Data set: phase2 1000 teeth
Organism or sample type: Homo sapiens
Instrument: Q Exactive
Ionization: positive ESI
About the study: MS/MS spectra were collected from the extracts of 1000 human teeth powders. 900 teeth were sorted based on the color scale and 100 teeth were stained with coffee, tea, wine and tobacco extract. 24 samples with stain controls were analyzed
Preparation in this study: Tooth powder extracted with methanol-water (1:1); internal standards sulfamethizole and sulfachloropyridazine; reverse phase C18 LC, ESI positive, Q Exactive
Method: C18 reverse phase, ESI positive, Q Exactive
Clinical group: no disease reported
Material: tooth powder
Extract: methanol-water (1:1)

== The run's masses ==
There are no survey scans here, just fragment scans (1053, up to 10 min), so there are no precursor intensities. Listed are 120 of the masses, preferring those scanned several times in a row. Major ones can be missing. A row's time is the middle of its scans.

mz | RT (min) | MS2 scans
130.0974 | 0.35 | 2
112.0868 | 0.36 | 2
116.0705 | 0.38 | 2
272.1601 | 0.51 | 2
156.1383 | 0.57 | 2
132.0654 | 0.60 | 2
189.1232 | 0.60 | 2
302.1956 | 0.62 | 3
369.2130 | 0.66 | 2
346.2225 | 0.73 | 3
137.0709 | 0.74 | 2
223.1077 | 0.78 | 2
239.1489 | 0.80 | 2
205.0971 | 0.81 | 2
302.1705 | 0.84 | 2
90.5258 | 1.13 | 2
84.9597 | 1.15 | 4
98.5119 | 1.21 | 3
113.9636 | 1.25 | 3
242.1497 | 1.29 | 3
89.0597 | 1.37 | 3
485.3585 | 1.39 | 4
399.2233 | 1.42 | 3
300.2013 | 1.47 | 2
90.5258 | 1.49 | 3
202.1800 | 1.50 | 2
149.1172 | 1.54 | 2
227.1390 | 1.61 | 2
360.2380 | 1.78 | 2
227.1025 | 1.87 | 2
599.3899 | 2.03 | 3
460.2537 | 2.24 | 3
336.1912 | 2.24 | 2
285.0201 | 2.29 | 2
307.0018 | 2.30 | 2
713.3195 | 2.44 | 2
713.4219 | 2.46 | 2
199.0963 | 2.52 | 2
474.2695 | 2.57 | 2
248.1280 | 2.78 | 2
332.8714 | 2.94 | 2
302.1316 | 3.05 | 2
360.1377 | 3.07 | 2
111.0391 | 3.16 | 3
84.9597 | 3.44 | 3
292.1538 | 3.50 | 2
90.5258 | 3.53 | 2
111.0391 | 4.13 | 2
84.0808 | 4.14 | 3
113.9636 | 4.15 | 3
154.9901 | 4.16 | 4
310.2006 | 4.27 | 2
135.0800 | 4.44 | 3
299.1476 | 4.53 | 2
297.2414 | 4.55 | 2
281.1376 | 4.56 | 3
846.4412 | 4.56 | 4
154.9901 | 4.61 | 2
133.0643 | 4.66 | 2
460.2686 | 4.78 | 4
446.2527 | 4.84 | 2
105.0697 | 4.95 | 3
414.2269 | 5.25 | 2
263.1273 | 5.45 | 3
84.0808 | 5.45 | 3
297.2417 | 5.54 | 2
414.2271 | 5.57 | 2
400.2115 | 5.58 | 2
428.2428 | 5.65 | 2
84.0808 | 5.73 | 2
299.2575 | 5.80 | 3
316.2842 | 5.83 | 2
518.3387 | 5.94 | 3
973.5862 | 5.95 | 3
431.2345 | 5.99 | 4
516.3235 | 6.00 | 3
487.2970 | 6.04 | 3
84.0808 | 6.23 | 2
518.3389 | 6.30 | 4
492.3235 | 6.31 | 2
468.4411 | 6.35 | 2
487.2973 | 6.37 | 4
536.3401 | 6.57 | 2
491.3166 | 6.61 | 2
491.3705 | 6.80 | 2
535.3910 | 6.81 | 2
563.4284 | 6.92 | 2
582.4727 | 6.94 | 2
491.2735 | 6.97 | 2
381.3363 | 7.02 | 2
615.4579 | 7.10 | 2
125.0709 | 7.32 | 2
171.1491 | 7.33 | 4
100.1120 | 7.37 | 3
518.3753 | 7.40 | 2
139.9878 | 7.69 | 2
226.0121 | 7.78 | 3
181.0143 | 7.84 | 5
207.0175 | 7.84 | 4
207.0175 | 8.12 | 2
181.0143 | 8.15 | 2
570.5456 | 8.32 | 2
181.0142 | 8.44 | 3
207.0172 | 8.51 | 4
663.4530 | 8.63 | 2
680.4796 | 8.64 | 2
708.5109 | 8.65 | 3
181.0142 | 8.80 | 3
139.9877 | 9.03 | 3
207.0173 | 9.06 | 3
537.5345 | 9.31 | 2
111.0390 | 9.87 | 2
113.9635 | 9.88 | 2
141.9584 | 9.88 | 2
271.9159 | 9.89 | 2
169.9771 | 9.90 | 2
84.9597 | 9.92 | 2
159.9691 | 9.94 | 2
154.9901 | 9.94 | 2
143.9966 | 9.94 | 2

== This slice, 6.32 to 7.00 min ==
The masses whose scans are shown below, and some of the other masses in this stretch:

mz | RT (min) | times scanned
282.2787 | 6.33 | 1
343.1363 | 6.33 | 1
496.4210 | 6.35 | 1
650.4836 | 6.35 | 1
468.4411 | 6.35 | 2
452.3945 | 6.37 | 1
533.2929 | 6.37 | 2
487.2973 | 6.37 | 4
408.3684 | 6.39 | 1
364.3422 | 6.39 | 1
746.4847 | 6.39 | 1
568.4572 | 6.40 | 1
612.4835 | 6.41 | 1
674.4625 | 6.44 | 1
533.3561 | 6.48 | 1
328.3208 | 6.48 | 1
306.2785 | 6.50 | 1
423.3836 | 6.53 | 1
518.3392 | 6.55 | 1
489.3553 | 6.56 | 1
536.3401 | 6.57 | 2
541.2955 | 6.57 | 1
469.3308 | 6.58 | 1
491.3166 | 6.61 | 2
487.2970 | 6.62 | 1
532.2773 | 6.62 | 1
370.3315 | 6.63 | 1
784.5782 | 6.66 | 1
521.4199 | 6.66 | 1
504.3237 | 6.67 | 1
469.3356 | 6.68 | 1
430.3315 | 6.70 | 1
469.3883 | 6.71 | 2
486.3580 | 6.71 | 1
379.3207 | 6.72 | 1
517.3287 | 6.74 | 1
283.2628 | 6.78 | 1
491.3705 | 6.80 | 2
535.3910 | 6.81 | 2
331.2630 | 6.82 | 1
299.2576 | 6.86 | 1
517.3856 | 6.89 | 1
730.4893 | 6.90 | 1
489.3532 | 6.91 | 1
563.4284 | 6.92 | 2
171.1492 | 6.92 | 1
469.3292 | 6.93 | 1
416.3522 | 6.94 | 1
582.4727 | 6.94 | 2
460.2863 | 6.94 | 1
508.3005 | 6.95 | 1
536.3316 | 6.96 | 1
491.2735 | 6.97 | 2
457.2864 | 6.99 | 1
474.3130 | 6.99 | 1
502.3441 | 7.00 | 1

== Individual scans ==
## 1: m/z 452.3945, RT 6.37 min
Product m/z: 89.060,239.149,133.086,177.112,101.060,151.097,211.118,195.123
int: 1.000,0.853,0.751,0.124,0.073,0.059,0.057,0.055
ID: [M+NH4]+ of C24H50O6; probably CCCCCCCCCCCCCCOCCOCCOCCOCCOCCO or a near isomer. Likely class: Organooxygen compounds.
Peak formulas, by exact mass:
m/z 101.060 C5H9O2+
m/z 151.097 C6H15O4+
m/z 195.123 C8H19O5+
m/z 211.118 C8H19O6+
m/z 239.149 C10H23O6+

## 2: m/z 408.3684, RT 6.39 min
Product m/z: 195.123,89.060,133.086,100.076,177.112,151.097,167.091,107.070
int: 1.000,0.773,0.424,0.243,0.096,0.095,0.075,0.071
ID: Composition C22H50NO5+; not identified further. Likely class: Organooxygen compounds.
Peak formulas, by exact mass:
m/z 107.070 C4H11O3+
m/z 151.097 C6H15O4+
m/z 167.091 C6H15O5+
m/z 195.123 C8H19O5+

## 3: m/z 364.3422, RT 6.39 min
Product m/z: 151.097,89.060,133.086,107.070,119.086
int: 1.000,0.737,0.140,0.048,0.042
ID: Tentatively 2-[2-(2-tetradecoxyethoxy)ethoxy]ethanol, CCCCCCCCCCCCCCOCCOCCOCCO or a related isomer (C20H42O4, [M+NH4]+).
Peak formulas, by exact mass:
m/z 107.070 C4H11O3+
m/z 119.086 C9H11+
m/z 151.097 C6H15O4+

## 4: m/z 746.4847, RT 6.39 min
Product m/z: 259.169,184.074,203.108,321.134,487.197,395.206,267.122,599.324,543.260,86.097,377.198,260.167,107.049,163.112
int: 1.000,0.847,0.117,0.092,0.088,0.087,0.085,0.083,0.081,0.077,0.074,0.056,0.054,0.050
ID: By mass alone: 163.112 C11H15O+, 107.049 C7H7O+, 86.097 C5H12N+.

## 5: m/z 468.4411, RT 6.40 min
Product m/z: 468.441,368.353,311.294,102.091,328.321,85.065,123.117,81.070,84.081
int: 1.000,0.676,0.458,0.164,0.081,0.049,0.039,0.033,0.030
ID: [M+H]+ of C29H57NO3; probably CCCCCCCCCCCCCCCCCC(=O)OCCN1C(C)(C)CC(O)CC1(C)C or a near isomer.
Peak formulas, by exact mass:
m/z 81.070 C6H9+
m/z 84.081 C5H10N+
m/z 85.065 C5H9O+
m/z 102.091 C5H12NO+
m/z 123.117 C9H15+
m/z 311.294 C20H39O2+
m/z 328.321 C20H42NO2+
m/z 368.353 C23H46NO2+
m/z 468.441 C29H58NO3+ (precursor)

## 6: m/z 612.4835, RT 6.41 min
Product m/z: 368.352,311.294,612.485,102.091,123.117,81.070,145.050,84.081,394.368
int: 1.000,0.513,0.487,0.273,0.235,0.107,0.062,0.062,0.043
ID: Tentative composition C35H66NO7+.
Peak formulas, by exact mass:
m/z 81.070 C6H9+
m/z 84.081 C5H10N+
m/z 102.091 C5H12NO+
m/z 123.117 C9H15+
m/z 145.050 C6H9O4+
m/z 311.294 C20H39O2+
m/z 368.352 C23H46NO2+
m/z 394.368 C25H48NO2+
m/z 612.485 C35H66NO7+ (precursor)
Possible structures for C35H65NO7 [M+H]+ (probability):
CCCCCCCCCCCCCCCCCC(=O)OCCN1C(C)(C)CC(OC(=O)CCC(=O)OCCO)CC1(C)C (in silico) (0.20)
other (0.80)

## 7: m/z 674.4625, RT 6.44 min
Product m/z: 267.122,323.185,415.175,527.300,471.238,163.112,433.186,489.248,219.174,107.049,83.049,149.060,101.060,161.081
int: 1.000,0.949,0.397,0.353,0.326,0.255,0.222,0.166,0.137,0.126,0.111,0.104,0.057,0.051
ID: [M+NH4]+ of C39H60O8, probably CC(C)(C)c1cc(CCC(=O)OCC(CO)(CO)COC(=O)CCc2cc(C(C)(C)C)c(O)c(C(C)(C)C)c2)cc(C(C)(C)C)c1O.
Peak formulas, by exact mass:
m/z 83.049 C5H7O+
m/z 101.060 C5H9O2+
m/z 107.049 C7H7O+ hydroxybenzyl
m/z 149.060 C9H9O2+
m/z 161.081 C7H13O4+
m/z 163.112 C11H15O+
m/z 219.174 C15H23O+
m/z 267.122 C14H19O5+
m/z 323.185 C18H27O5+
m/z 433.186 C23H29O8+
m/z 489.248 C27H37O8+
Possible structures for C39H60O8 [M+NH4]+ (probability):
CC(C)(C)c1cc(CCC(=O)OCC(CO)(CO)COC(=O)CCc2cc(C(C)(C)C)c(O)c(C(C)(C)C)c2)cc(C(C)(C)C)c1O (0.77)
other (0.23)

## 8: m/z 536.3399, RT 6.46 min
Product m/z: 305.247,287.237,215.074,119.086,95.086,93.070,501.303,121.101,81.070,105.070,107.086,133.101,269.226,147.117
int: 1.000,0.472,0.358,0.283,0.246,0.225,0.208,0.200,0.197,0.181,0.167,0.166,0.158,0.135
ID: Tentative composition C30H50NO5S+.
Peak formulas, by exact mass:
m/z 81.070 C6H9+
m/z 93.070 C7H9+
m/z 95.086 C7H11+
m/z 105.070 C8H9+
m/z 107.086 C8H11+
m/z 119.086 C9H11+
m/z 121.101 C9H13+
m/z 133.101 C10H13+
m/z 147.117 C11H15+
m/z 215.074 C10H15O3S+
m/z 269.226 C20H29+
m/z 287.237 C20H31O+
m/z 305.247 C20H33O2+
m/z 501.303 C30H45O4S+

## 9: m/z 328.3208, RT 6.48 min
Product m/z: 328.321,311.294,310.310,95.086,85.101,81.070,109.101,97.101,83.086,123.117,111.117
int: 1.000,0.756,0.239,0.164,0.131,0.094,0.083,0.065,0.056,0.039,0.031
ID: [M+H]+ of C20H41NO2; probably NAE 18:0, CCCCCCCCCCCCCCCCCC(=O)NCCO or a near isomer. Likely class: Organonitrogen compounds.
Peak formulas, by exact mass:
m/z 81.070 C6H9+
m/z 83.086 C6H11+
m/z 85.101 C6H13+
m/z 95.086 C7H11+
m/z 97.101 C7H13+
m/z 109.101 C8H13+
m/z 111.117 C8H15+
m/z 123.117 C9H15+
m/z 310.310 C20H40NO+
m/z 311.294 C20H39O2+
m/z 328.321 C20H42NO2+ (precursor)

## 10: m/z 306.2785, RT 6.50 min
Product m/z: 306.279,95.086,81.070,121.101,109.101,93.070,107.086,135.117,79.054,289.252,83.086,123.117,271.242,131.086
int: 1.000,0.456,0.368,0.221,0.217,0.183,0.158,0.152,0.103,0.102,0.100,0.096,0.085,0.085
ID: Tentatively the lipid FA 20:3 amide (C20H35NO, [M+H]+).
Peak formulas, by exact mass:
m/z 79.054 C6H7+
m/z 81.070 C6H9+
m/z 83.086 C6H11+
m/z 93.070 C7H9+
m/z 95.086 C7H11+
m/z 107.086 C8H11+
m/z 109.101 C8H13+
m/z 121.101 C9H13+
m/z 123.117 C9H15+
m/z 131.086 C10H11+
m/z 135.117 C10H15+
m/z 271.242 C20H31+
m/z 289.252 C20H33O+
m/z 306.279 C20H36NO+ (precursor)

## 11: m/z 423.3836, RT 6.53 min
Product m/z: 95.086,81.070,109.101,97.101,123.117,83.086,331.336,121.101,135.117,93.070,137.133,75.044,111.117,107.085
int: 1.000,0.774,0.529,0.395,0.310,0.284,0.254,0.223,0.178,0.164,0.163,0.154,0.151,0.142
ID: By mass alone: 137.133 C10H17+, 135.117 C10H15+, 123.117 C9H15+, 121.101 C9H13+, 111.117 C8H15+, 109.101 C8H13+, 107.085 C8H11+, 97.101 C7H13+, 95.086 C7H11+, 93.070 C7H9+, 83.086 C6H11+, 81.070 C6H9+, 75.044 C3H7O2+.

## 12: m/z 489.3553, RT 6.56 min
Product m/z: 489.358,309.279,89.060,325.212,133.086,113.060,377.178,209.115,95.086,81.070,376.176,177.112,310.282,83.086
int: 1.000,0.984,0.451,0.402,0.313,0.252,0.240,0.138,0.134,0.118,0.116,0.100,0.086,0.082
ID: Tentative composition C30H49O5+.
Peak formulas, by exact mass:
m/z 81.070 C6H9+
m/z 83.086 C6H11+
m/z 95.086 C7H11+
m/z 113.060 C6H9O2+
m/z 309.279 C20H37O2+
m/z 489.358 C30H49O5+ (precursor)

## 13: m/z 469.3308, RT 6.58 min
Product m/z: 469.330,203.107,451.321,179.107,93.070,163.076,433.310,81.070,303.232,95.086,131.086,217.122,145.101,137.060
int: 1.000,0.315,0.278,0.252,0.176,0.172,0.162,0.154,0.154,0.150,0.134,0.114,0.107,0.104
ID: Composition C30H45O4+; not identified further.
Peak formulas, by exact mass:
m/z 81.070 C6H9+
m/z 93.070 C7H9+
m/z 95.086 C7H11+
m/z 131.086 C10H11+
m/z 137.060 C8H9O2+
m/z 145.101 C11H13+
m/z 163.076 C10H11O2+
m/z 179.107 C11H15O2+
m/z 203.107 C13H15O2+
m/z 217.122 C14H17O2+
m/z 303.232 C20H31O2+
m/z 433.310 C30H41O2+
m/z 451.321 C30H43O3+
m/z 469.330 C30H45O4+ (precursor)

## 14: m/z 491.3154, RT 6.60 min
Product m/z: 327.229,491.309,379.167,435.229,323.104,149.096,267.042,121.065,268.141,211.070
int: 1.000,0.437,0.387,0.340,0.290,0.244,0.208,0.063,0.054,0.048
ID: Tentative composition C30H44NaO4+. This ion alone may not settle the call.
Peak formulas, by exact mass:
m/z 121.065 C8H9O+
m/z 149.096 C10H13O+
m/z 327.229 C20H32NaO2+
m/z 491.309 C30H44NaO4+ (precursor)

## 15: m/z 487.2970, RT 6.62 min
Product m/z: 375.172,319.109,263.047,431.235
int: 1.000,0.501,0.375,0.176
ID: [M+H]+ of C29H43O4P; best candidate, uncertain: CC(C)(C)c1cc2c(c(C(C)(C)C)c1)OP(=O)(O)Oc1c(cc(C(C)(C)C)cc1C(C)(C)C)C2.
Peak formulas, by exact mass:
m/z 263.047 C13H12O4P+
m/z 319.109 C17H20O4P+
m/z 375.172 C21H28O4P+
m/z 431.235 C25H36O4P+
Possible structures for C29H43O4P [M+H]+ (probability):
CC(C)(C)c1cc2c(c(C(C)(C)C)c1)OP(=O)(O)Oc1c(cc(C(C)(C)C)cc1C(C)(C)C)C2 (0.54)
CC(C)(C)c1ccc2c(C(C)(C)C)c1Cc1c(C(C)(C)C)ccc(c1C(C)(C)C)OP(=O)(O)O2 (0.04)
COP1(=O)Oc2c(cc(C(C)(C)C)cc2C(C)(C)C)-c2cc(C(C)(C)C)cc(C(C)(C)C)c2O1 (0.04)
CC(C)(C)c1cc2c(c(C(C)(C)C)c1)Cc1c(cc(C(C)(C)C)cc1C(C)(C)C)OP(=O)(O)O2 (0.04)
other (0.34)

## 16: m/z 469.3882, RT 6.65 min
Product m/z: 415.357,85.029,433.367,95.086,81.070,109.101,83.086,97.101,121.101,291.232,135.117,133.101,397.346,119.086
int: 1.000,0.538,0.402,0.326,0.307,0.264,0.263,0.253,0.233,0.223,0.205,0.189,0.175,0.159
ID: Tentative composition C28H53O5+. This scan alone may not settle the call.
Peak formulas, by exact mass:
m/z 81.070 C6H9+
m/z 83.086 C6H11+
m/z 85.029 C4H5O2+
m/z 95.086 C7H11+
m/z 97.101 C7H13+
m/z 109.101 C8H13+
m/z 119.086 C9H11+
m/z 121.101 C9H13+
m/z 133.101 C10H13+
m/z 135.117 C10H15+
m/z 397.346 C28H45O+
m/z 415.357 C28H47O2+
m/z 433.367 C28H49O3+

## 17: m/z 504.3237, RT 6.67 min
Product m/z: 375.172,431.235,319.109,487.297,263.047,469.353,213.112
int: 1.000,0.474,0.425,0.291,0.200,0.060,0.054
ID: [M+NH4]+ of C29H43O4P; best candidate, uncertain: CC(C)(C)c1cc2c(c(C(C)(C)C)c1)OP(=O)(O)Oc1c(cc(C(C)(C)C)cc1C(C)(C)C)C2.
Peak formulas, by exact mass:
m/z 263.047 C13H12O4P+
m/z 319.109 C17H20O4P+
m/z 375.172 C21H28O4P+
m/z 431.235 C25H36O4P+
m/z 487.297 C29H44O4P+
Possible structures for C29H43O4P [M+NH4]+ (probability):
CC(C)(C)c1cc2c(c(C(C)(C)C)c1)OP(=O)(O)Oc1c(cc(C(C)(C)C)cc1C(C)(C)C)C2 (0.63)
other (0.37)

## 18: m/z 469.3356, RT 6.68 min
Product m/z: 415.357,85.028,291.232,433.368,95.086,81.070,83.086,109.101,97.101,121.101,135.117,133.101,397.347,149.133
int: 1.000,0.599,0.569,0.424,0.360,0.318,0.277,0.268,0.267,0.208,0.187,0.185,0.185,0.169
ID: By mass alone: 149.133 C11H17+, 135.117 C10H15+, 133.101 C10H13+, 121.101 C9H13+, 109.101 C8H13+, 97.101 C7H13+, 95.086 C7H11+, 85.028 C4H5O2+, 83.086 C6H11+, 81.070 C6H9+.

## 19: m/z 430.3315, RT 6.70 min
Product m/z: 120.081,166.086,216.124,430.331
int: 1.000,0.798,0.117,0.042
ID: C27H44NO3+; most likely C27H43NO3 as [M+H]+. No structure assigned. Likely class: Carboxylic acids and derivatives.
Peak formulas, by exact mass:
m/z 120.081 C8H10N+
m/z 166.086 C9H12NO2+
m/z 430.331 C27H44NO3+ (precursor)

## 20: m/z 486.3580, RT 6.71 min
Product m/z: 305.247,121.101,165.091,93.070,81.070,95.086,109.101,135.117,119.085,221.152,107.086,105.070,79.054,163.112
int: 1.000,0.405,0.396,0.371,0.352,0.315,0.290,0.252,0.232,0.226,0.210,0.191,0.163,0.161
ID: Composition C30H48NO4+; not identified further.
Peak formulas, by exact mass:
m/z 79.054 C6H7+
m/z 81.070 C6H9+
m/z 93.070 C7H9+
m/z 95.086 C7H11+
m/z 105.070 C8H9+
m/z 107.086 C8H11+
m/z 109.101 C8H13+
m/z 119.085 C9H11+
m/z 121.101 C9H13+
m/z 135.117 C10H15+
m/z 163.112 C11H15O+
m/z 165.091 C10H13O2+
m/z 305.247 C20H33O2+

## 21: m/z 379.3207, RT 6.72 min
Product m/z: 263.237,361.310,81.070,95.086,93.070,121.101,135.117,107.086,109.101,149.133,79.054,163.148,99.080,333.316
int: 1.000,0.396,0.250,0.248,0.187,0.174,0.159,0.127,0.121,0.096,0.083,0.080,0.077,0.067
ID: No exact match. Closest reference: FA 18:3;O ([M+H]+ 295.2268), shifted by +84.0939 (+C6H12). 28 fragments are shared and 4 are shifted. That gives C24H42O3 ([M+H]+). Likely change: C6H12 more (longer chain). Treat the relationship as a lead only.
Peak formulas, by exact mass:
m/z 79.054 C6H7+
m/z 81.070 C6H9+
m/z 93.070 C7H9+
m/z 95.086 C7H11+
m/z 99.080 C6H11O+
m/z 107.086 C8H11+
m/z 109.101 C8H13+
m/z 121.101 C9H13+
m/z 135.117 C10H15+
m/z 149.133 C11H17+
m/z 163.148 C12H19+
m/z 263.237 C18H31O+
m/z 361.310 C24H41O2+

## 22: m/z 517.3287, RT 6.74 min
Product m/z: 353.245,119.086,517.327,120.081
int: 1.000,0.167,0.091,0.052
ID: By mass alone: 120.081 C8H10N+, 119.086 C9H11+. Candidate ion formulas, none certain: C26H49N2O6S+ 0.13.

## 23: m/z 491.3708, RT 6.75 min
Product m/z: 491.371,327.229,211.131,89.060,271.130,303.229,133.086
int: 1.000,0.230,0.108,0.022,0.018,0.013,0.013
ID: Tentative composition C28H52NaO5+. This scan alone may not settle the call.

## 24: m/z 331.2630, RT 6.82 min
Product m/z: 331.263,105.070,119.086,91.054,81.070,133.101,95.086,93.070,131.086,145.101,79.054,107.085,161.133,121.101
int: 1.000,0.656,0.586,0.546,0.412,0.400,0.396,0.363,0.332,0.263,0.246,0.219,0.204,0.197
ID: C22H35O2+; most likely C22H34O2 as [M+H]+. No structure assigned. Likely class: Fatty Acyls.
Peak formulas, by exact mass:
m/z 79.054 C6H7+
m/z 81.070 C6H9+
m/z 91.054 C7H7+
m/z 93.070 C7H9+
m/z 95.086 C7H11+
m/z 105.070 C8H9+
m/z 107.085 C8H11+
m/z 119.086 C9H11+
m/z 121.101 C9H13+
m/z 131.086 C10H11+
m/z 133.101 C10H13+
m/z 145.101 C11H13+
m/z 161.133 C12H17+
m/z 331.263 C22H35O2+ (precursor)

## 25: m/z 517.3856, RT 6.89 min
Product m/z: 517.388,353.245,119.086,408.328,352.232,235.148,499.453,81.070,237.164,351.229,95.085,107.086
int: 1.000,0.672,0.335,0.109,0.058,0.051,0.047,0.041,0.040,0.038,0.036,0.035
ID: Tentative composition C30H54NaO5+. This ion alone may not settle the call.

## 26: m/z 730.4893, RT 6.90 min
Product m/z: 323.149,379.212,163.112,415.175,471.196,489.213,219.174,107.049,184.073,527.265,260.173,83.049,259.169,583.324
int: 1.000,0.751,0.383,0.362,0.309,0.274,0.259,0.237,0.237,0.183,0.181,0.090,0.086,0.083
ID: C42H68NO9+; most likely C42H64O9 as [M+NH4]+. No structure assigned. Likely class: Benzene and substituted derivatives.
Peak formulas, by exact mass:
m/z 83.049 C5H7O+
m/z 107.049 C7H7O+
m/z 163.112 C11H15O+
m/z 219.174 C15H23O+
m/z 259.169 C17H23O2+
m/z 323.149 C17H23O6+
m/z 379.212 C21H31O6+
m/z 415.175 C23H27O7+
m/z 489.213 C26H33O9+
Possible structures for C42H64O9 [M+NH4]+ (probability):
CCC(=O)OCC(CO)(COC(=O)CCc1cc(C(C)(C)C)c(O)c(C(C)(C)C)c1)COC(=O)CCc1cc(C(C)(C)C)c(O)c(C(C)(C)C)c1 (in silico) (0.12)
CC(C)(C)c1cc(CCC(=O)OCC(CO)(COCC2CO2)COC(=O)CCc2cc(C(C)(C)C)c(O)c(C(C)(C)C)c2)cc(C(C)(C)C)c1O (in silico) (0.08)
other (0.80)

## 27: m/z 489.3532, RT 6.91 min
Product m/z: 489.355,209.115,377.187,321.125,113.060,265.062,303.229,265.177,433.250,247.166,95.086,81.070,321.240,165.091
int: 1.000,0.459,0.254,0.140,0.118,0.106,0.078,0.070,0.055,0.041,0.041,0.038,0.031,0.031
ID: C28H50NaO5+; most likely C28H50O5 as [M+Na]+. No structure assigned. This scan alone may not settle the call.
Peak formulas, by exact mass:
m/z 81.070 C6H9+
m/z 95.086 C7H11+
m/z 113.060 C6H9O2+
m/z 165.091 C10H13O2+
m/z 209.115 C10H18NaO3+
m/z 247.166 C14H24NaO2+
m/z 265.177 C14H26NaO3+
m/z 303.229 C18H32NaO2+
m/z 321.240 C18H34NaO3+
m/z 489.355 C28H50NaO5+ (precursor)

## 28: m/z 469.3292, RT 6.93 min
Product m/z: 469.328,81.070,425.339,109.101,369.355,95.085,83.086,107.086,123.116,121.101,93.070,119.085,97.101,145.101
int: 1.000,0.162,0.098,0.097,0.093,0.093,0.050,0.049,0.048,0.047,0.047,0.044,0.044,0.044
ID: Tentative composition C28H46NaO4+. This ion alone may not settle the call.
Peak formulas, by exact mass:
m/z 81.070 C6H9+
m/z 83.086 C6H11+
m/z 93.070 C7H9+
m/z 95.085 C7H11+
m/z 97.101 C7H13+
m/z 107.086 C8H11+
m/z 109.101 C8H13+
m/z 119.085 C9H11+
m/z 121.101 C9H13+
m/z 123.116 C9H15+
m/z 145.101 C11H13+
m/z 425.339 C27H46NaO2+
m/z 469.328 C28H46NaO4+ (precursor)

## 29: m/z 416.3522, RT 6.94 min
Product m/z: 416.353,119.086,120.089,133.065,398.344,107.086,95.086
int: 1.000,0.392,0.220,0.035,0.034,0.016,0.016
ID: Composition C27H46NO2+; not identified further.
Peak formulas, by exact mass:
m/z 95.086 C7H11+
m/z 107.086 C8H11+
m/z 119.086 C9H11+
m/z 133.065 C9H9O+
m/z 416.353 C27H46NO2+ (precursor)

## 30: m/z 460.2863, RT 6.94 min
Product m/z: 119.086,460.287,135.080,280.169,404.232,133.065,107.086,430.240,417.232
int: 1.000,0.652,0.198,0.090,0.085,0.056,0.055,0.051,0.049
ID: By mass alone: 119.086 C9H11+, 107.086 C8H11+. Candidate ion formulas, none certain: C27H42NO3S+ 0.27; C30H38NO3+ 0.10.

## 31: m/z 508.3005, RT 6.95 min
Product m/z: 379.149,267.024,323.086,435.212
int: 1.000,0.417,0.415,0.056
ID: Candidate ion formulas, none certain: C26H42N3O7+ 0.15.

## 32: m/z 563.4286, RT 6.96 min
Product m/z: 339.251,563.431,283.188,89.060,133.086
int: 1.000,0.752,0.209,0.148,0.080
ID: By mass alone: 89.060 C4H9O2+. Candidate ion formulas, none certain: C32H60NaO6+ 0.08.

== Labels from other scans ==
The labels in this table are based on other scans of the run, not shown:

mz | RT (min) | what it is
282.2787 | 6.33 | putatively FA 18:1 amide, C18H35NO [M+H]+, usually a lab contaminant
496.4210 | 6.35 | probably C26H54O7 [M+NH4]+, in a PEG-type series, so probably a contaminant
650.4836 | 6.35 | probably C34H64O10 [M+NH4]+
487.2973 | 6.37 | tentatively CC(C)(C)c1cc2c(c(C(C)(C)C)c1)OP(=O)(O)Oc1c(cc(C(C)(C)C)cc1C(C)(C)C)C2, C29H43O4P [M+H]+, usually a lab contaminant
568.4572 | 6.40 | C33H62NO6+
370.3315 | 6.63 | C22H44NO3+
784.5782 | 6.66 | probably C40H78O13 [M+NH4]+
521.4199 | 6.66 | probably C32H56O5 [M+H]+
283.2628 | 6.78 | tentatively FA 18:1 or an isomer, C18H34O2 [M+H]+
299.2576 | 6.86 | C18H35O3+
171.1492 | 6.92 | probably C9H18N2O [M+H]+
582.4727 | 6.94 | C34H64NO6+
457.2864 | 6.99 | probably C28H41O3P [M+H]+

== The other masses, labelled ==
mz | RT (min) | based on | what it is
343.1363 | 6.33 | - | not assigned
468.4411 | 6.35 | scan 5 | likely CCCCCCCCCCCCCCCCCC(=O)OCCN1C(C)(C)CC(O)CC1(C)C or an isomer, C29H57NO3 [M+H]+, usually a lab contaminant
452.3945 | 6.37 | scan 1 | likely CCCCCCCCCCCCCCOCCOCCOCCOCCOCCO or an isomer, C24H50O6 [M+NH4]+, usually a lab contaminant
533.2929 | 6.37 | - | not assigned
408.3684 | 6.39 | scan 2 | C22H50NO5+, in a PEG-type series, so probably a contaminant
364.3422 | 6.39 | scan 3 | tentatively 2-[2-(2-tetradecoxyethoxy)ethoxy]ethanol or an isomer, C20H42O4 [M+NH4]+, usually a lab contaminant
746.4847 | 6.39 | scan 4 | not assigned
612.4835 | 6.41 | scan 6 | tentatively C35H66NO7+
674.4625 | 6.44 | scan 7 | likely CC(C)(C)c1cc(CCC(=O)OCC(CO)(CO)COC(=O)CCc2cc(C(C)(C)C)c(O)c(C(C)(C)C)c2)cc(C(C)(C)C)c1O, C39H60O8 [M+NH4]+, usually a lab contaminant
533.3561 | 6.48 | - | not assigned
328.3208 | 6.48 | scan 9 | likely NAE 18:0 or an isomer, C20H41NO2 [M+H]+
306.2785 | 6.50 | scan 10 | tentatively FA 20:3 amide, C20H35NO [M+H]+
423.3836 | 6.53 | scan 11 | not assigned
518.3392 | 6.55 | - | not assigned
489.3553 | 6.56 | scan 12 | tentatively C30H49O5+
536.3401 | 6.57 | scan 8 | tentatively C30H50NO5S+
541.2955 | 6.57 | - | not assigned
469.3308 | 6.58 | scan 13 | C30H45O4+
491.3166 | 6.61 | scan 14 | tentatively C30H44NaO4+
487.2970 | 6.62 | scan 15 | tentatively CC(C)(C)c1cc2c(c(C(C)(C)C)c1)OP(=O)(O)Oc1c(cc(C(C)(C)C)cc1C(C)(C)C)C2, C29H43O4P [M+H]+, usually a lab contaminant
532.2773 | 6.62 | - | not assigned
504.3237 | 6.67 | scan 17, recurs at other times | tentatively CC(C)(C)c1cc2c(c(C(C)(C)C)c1)OP(=O)(O)Oc1c(cc(C(C)(C)C)cc1C(C)(C)C)C2, C29H43O4P [M+NH4]+, usually a lab contaminant (perhaps background, or a peak's tail)
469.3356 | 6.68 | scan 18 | not assigned
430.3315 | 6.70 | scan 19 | probably C27H43NO3 [M+H]+
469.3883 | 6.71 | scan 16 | tentatively C28H53O5+
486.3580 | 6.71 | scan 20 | C30H48NO4+
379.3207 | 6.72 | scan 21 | probably C24H42O3 [M+H]+
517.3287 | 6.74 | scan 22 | not assigned
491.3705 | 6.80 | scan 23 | tentatively C28H52NaO5+
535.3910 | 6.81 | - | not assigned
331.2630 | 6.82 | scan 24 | probably C22H34O2 [M+H]+
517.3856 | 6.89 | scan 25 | tentatively C30H54NaO5+
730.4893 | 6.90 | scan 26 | probably C42H64O9 [M+NH4]+
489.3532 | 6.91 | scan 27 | probably C28H50O5 [M+Na]+
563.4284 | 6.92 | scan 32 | not assigned
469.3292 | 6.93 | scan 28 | tentatively C28H46NaO4+
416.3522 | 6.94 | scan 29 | C27H46NO2+
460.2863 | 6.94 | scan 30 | not assigned
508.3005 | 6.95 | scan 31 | not assigned
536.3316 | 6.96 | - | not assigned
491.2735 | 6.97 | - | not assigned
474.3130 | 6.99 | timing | probably [M+NH4]+ of the molecule that gives 457.2864 (C28H41O3P)
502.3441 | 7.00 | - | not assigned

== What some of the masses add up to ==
- At 6.99 min, 2 masses probably come from one molecule, C28H41O3P: 457.2864 [M+H]+ and 474.3130 [M+NH4]+.